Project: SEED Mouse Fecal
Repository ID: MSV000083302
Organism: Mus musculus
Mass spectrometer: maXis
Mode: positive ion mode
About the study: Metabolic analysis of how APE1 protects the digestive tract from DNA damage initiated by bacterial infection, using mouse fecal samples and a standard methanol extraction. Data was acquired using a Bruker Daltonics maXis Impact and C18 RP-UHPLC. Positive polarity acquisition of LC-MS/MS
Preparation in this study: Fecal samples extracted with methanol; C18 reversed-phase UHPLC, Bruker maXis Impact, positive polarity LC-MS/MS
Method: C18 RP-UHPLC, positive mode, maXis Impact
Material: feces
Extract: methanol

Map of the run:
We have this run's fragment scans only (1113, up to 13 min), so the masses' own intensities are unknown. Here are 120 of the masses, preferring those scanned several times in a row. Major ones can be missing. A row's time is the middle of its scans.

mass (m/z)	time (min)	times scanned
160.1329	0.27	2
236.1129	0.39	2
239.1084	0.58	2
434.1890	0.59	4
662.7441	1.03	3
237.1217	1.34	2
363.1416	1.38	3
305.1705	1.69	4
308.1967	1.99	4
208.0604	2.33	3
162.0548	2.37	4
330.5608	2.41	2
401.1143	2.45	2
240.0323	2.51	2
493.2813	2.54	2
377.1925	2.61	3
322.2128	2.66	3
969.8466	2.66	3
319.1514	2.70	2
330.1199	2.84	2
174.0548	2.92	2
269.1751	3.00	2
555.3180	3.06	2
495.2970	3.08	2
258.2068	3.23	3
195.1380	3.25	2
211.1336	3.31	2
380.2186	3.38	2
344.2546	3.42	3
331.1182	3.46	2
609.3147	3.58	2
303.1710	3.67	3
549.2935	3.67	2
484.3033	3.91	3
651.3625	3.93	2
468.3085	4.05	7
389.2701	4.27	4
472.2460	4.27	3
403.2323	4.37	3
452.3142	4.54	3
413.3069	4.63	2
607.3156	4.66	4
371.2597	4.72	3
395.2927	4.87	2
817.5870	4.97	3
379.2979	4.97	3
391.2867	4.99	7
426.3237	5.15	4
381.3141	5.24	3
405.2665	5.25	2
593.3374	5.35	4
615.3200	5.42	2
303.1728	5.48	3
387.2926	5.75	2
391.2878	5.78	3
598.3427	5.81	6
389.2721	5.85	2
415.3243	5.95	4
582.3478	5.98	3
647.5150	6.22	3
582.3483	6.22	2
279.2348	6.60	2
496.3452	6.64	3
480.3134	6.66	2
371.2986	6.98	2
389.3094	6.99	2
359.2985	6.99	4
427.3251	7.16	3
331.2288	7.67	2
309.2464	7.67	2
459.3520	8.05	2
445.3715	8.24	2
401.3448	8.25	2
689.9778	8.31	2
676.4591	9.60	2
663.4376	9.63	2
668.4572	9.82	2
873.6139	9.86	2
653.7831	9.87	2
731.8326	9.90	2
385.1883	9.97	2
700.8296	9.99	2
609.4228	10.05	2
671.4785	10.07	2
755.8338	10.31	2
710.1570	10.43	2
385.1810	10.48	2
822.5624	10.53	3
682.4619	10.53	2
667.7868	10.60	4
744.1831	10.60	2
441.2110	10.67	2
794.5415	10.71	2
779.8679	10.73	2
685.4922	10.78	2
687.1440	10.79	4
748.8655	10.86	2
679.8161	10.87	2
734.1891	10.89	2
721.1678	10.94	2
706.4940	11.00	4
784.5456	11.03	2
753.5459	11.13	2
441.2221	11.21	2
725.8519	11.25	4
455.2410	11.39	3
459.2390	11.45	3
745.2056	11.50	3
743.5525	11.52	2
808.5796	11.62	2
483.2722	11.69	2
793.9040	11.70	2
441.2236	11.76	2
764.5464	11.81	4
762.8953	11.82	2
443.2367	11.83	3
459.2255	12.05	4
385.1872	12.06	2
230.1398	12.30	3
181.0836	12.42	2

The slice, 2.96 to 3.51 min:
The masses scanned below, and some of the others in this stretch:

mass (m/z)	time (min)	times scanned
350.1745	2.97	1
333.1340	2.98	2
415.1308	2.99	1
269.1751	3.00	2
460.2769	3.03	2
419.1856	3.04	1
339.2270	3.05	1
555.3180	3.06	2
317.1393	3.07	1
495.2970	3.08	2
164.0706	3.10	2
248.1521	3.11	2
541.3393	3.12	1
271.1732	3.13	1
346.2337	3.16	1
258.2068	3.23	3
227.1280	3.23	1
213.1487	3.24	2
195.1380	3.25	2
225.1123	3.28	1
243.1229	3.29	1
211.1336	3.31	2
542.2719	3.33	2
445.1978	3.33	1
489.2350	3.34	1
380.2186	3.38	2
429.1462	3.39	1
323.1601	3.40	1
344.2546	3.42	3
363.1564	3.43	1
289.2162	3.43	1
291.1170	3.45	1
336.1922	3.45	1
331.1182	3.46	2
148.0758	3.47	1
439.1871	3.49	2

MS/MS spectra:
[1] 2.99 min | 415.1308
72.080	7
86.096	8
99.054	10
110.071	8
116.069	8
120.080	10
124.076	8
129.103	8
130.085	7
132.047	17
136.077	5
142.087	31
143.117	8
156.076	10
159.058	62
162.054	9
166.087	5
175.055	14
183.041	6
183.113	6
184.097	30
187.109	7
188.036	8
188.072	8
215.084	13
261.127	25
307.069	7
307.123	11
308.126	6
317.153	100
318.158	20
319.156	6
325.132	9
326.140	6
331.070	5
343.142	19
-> Neutral losses: H3PO4 to 317.153. [M+H]+ of C14H27N2O8PS; best candidate, uncertain: CCC(=O)SCCNC(=O)CCNC(=O)C(O)C(C)(C)COP(=O)(O)O. This scan alone may not settle the call.
Structure candidates for C14H27N2O8PS [M+H]+, most likely first:
- CCC(=O)SCCNC(=O)CCNC(=O)C(O)C(C)(C)COP(=O)(O)O: 67%
- other: 33%

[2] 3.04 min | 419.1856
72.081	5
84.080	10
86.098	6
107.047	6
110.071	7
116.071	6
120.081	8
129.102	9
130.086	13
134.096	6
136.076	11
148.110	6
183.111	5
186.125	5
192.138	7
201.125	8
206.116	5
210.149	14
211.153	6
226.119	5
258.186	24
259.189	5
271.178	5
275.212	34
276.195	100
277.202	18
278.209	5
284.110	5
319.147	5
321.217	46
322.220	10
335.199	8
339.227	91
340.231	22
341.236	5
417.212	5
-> Neutral losses: SO3 to 339.227. Low-mass fragments fit 116.071 C5H10NO2+, 86.098 C5H12N+, 84.080 C5H10N+.

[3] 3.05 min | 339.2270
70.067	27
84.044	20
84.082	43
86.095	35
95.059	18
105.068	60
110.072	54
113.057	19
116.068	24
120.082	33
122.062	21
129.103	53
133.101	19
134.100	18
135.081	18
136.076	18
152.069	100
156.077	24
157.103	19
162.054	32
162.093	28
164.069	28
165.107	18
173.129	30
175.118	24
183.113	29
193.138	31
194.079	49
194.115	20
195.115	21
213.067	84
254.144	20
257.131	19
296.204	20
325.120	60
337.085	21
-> Low-mass fragments fit 86.095 C5H12N+, 84.082 C5H10N+, 70.067 C4H8N+. Possible markers: 86.095 (leucine or isoleucine immonium), 84.082 (lysine or pipecolate immonium), 70.067 (proline immonium).

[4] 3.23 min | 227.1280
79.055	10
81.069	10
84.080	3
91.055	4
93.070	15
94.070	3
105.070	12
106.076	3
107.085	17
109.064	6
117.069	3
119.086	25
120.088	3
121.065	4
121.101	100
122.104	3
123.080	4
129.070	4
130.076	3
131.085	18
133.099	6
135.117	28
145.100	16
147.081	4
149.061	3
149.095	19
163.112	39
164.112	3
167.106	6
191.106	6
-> C12H19O4+; most likely C12H18O4 as [M+H]+. No structure assigned.
Structure candidates for C12H18O4 [M+H]+, most likely first:
- 12-hydroxyjasmonic acid, O=C(O)CC1CCC(=O)C1CC=CCCO: 16%
- 5-[4-(5-oxooxolan-2-yl)butyl]oxolan-2-one, O=C1CCC(CCCCC2CCC(=O)O2)O1: 10%
- 3-(2-oxo-1-oxaspiro[4.5]decan-4-yl)propanoic acid, O=C(O)CCC1CC(=O)OC12CCCCC2: 3%
- other: 71%

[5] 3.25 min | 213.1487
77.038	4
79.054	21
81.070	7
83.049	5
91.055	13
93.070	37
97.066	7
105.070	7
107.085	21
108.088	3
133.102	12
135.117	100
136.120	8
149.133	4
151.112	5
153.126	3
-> Composition C12H21O3+; not identified further.
Structure candidates for C12H20O3 [M+H]+, most likely first:
- Dihydrojasmonic Acid, CCCCCC1C(=O)CCC1CC(=O)O: 19%
- other: 81%

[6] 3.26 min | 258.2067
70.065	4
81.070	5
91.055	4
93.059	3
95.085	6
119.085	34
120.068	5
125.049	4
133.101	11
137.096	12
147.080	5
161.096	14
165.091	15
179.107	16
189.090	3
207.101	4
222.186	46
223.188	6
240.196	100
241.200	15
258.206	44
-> C14H28NO3+; most likely C14H27NO3 as [M+H]+. No structure assigned.
Structure candidates for C14H27NO3 [M+H]+, most likely first:
- CC1NC(CCCCCCCC(=O)O)CCC1O: 16%
- other: 84%

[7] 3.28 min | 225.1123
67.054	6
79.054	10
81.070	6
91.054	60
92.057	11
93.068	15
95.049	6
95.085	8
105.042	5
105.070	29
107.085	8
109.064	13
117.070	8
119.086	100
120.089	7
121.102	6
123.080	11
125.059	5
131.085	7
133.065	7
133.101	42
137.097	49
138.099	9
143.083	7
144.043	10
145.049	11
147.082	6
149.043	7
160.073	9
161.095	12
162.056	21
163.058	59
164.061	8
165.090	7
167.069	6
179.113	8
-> Composition C12H17O4+; not identified further.

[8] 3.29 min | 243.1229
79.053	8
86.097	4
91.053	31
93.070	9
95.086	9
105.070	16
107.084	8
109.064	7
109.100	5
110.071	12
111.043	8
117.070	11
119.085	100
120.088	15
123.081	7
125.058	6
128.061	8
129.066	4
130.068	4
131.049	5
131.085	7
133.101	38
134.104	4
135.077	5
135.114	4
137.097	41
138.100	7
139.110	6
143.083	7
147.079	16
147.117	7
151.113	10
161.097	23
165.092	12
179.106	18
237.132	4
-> C12H19O5+; most likely C12H18O5 as [M+H]+. No structure assigned.

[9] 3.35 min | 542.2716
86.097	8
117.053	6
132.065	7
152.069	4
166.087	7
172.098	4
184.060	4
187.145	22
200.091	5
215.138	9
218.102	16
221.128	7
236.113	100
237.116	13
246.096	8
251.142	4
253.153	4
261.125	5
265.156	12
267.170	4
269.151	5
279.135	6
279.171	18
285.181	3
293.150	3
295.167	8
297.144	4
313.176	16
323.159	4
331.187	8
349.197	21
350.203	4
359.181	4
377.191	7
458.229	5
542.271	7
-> C25H40N3O10+; most likely C25H39N3O10 as [M+H]+. No structure assigned.
Structure candidates for C25H39N3O10 [M+H]+, most likely first:
- CC(C)CC(NC(=O)C(NCC(=O)C(O)C(O)C(O)CO)C(C)O)C(=O)NC(Cc1ccccc1)C(=O)O (in silico): 15%
- CCC(C)C(NC(=O)C(NCC(=O)C(O)C(O)C(O)CO)C(C)O)C(=O)NC(Cc1ccccc1)C(=O)O (in silico): 3%
- other: 82%

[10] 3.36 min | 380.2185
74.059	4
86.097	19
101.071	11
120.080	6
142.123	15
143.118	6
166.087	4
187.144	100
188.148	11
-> C19H30N3O5+; most likely C19H29N3O5 as [M+H]+. No structure assigned. Likely class: Polypeptides.
Structure candidates for C19H29N3O5 [M+H]+, most likely first:
- Thr-Ile-Phe, CCC(C)C(NC(=O)C(N)C(C)O)C(=O)NC(Cc1ccccc1)C(=O)O: 44%
- Thr-Leu-Phe, CC(C)CC(NC(=O)C(N)C(C)O)C(=O)NC(Cc1ccccc1)C(=O)O: 7%
- other: 49%

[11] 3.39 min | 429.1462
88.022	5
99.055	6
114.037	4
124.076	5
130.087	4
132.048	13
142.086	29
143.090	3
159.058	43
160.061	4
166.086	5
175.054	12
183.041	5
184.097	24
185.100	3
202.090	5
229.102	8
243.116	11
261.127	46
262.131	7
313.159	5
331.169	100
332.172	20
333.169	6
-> C15H30N2O8PS+; most likely C15H29N2O8PS as [M+H]+. No structure assigned. Likely class: Carboxylic acids and derivatives.
Structure candidates for C15H29N2O8PS [M+H]+, most likely first:
- butanoyl-4'-phosphopantetheine, CCCC(=O)SCCNC(=O)CCNC(=O)C(O)C(C)(C)COP(=O)(O)O: 47%
- other: 53%

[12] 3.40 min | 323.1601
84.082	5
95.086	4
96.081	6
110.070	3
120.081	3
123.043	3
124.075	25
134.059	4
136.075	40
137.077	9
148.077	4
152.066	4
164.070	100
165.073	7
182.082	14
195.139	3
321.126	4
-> Composition C16H23N2O5+; not identified further.

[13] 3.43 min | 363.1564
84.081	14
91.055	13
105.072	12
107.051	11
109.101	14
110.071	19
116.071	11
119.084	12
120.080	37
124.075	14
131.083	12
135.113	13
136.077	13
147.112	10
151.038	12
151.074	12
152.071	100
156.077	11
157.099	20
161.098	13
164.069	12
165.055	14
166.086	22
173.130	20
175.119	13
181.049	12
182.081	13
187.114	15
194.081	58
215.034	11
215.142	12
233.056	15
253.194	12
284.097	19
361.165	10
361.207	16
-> Ion formula probably C18H23N2O6+. This scan alone may not settle the call.

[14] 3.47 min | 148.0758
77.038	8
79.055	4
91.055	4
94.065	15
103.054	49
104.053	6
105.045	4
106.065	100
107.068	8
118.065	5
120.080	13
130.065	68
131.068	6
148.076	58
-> Composition C9H10NO+; not identified further. Likely class: Quinolines and derivatives.

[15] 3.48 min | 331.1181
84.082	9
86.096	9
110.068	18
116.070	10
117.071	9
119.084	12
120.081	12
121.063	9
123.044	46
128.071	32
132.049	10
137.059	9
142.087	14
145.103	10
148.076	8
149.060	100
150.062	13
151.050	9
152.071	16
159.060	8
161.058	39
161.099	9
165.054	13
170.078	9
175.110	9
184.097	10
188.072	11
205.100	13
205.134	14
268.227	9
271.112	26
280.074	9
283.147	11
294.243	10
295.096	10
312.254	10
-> Neutral losses: 2 H2O to 295.096. Low-mass fragments fit 116.070 C5H10NO2+, 86.096 C5H12N+, 84.082 C5H10N+.

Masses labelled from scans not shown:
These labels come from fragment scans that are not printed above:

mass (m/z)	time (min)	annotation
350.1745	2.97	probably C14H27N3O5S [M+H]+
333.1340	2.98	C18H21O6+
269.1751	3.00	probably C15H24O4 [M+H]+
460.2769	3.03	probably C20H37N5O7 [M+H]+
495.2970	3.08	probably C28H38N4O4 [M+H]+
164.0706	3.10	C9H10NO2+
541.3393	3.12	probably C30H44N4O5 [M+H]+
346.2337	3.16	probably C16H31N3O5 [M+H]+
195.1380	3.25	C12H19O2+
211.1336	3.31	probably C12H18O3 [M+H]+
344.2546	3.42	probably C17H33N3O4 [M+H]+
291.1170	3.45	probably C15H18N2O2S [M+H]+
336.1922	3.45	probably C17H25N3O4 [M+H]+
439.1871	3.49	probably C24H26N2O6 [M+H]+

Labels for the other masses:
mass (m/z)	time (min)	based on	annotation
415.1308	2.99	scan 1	tentatively CCC(=O)SCCNC(=O)CCNC(=O)C(O)C(C)(C)COP(=O)(O)O, C14H27N2O8PS [M+H]+
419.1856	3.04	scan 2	unassigned
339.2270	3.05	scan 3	unassigned
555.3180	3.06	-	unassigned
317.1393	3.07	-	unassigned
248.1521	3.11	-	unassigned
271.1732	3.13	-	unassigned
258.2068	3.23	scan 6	probably C14H27NO3 [M+H]+
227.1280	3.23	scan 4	probably C12H18O4 [M+H]+
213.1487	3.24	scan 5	C12H21O3+
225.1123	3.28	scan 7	C12H17O4+
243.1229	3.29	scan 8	probably C12H18O5 [M+H]+
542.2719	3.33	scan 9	probably C25H39N3O10 [M+H]+
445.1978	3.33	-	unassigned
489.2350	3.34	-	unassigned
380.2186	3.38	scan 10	probably C19H29N3O5 [M+H]+
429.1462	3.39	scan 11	probably C15H29N2O8PS [M+H]+
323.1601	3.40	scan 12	C16H23N2O5+
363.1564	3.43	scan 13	tentatively C18H23N2O6+
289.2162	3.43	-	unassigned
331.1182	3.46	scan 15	unassigned
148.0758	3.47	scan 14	C9H10NO+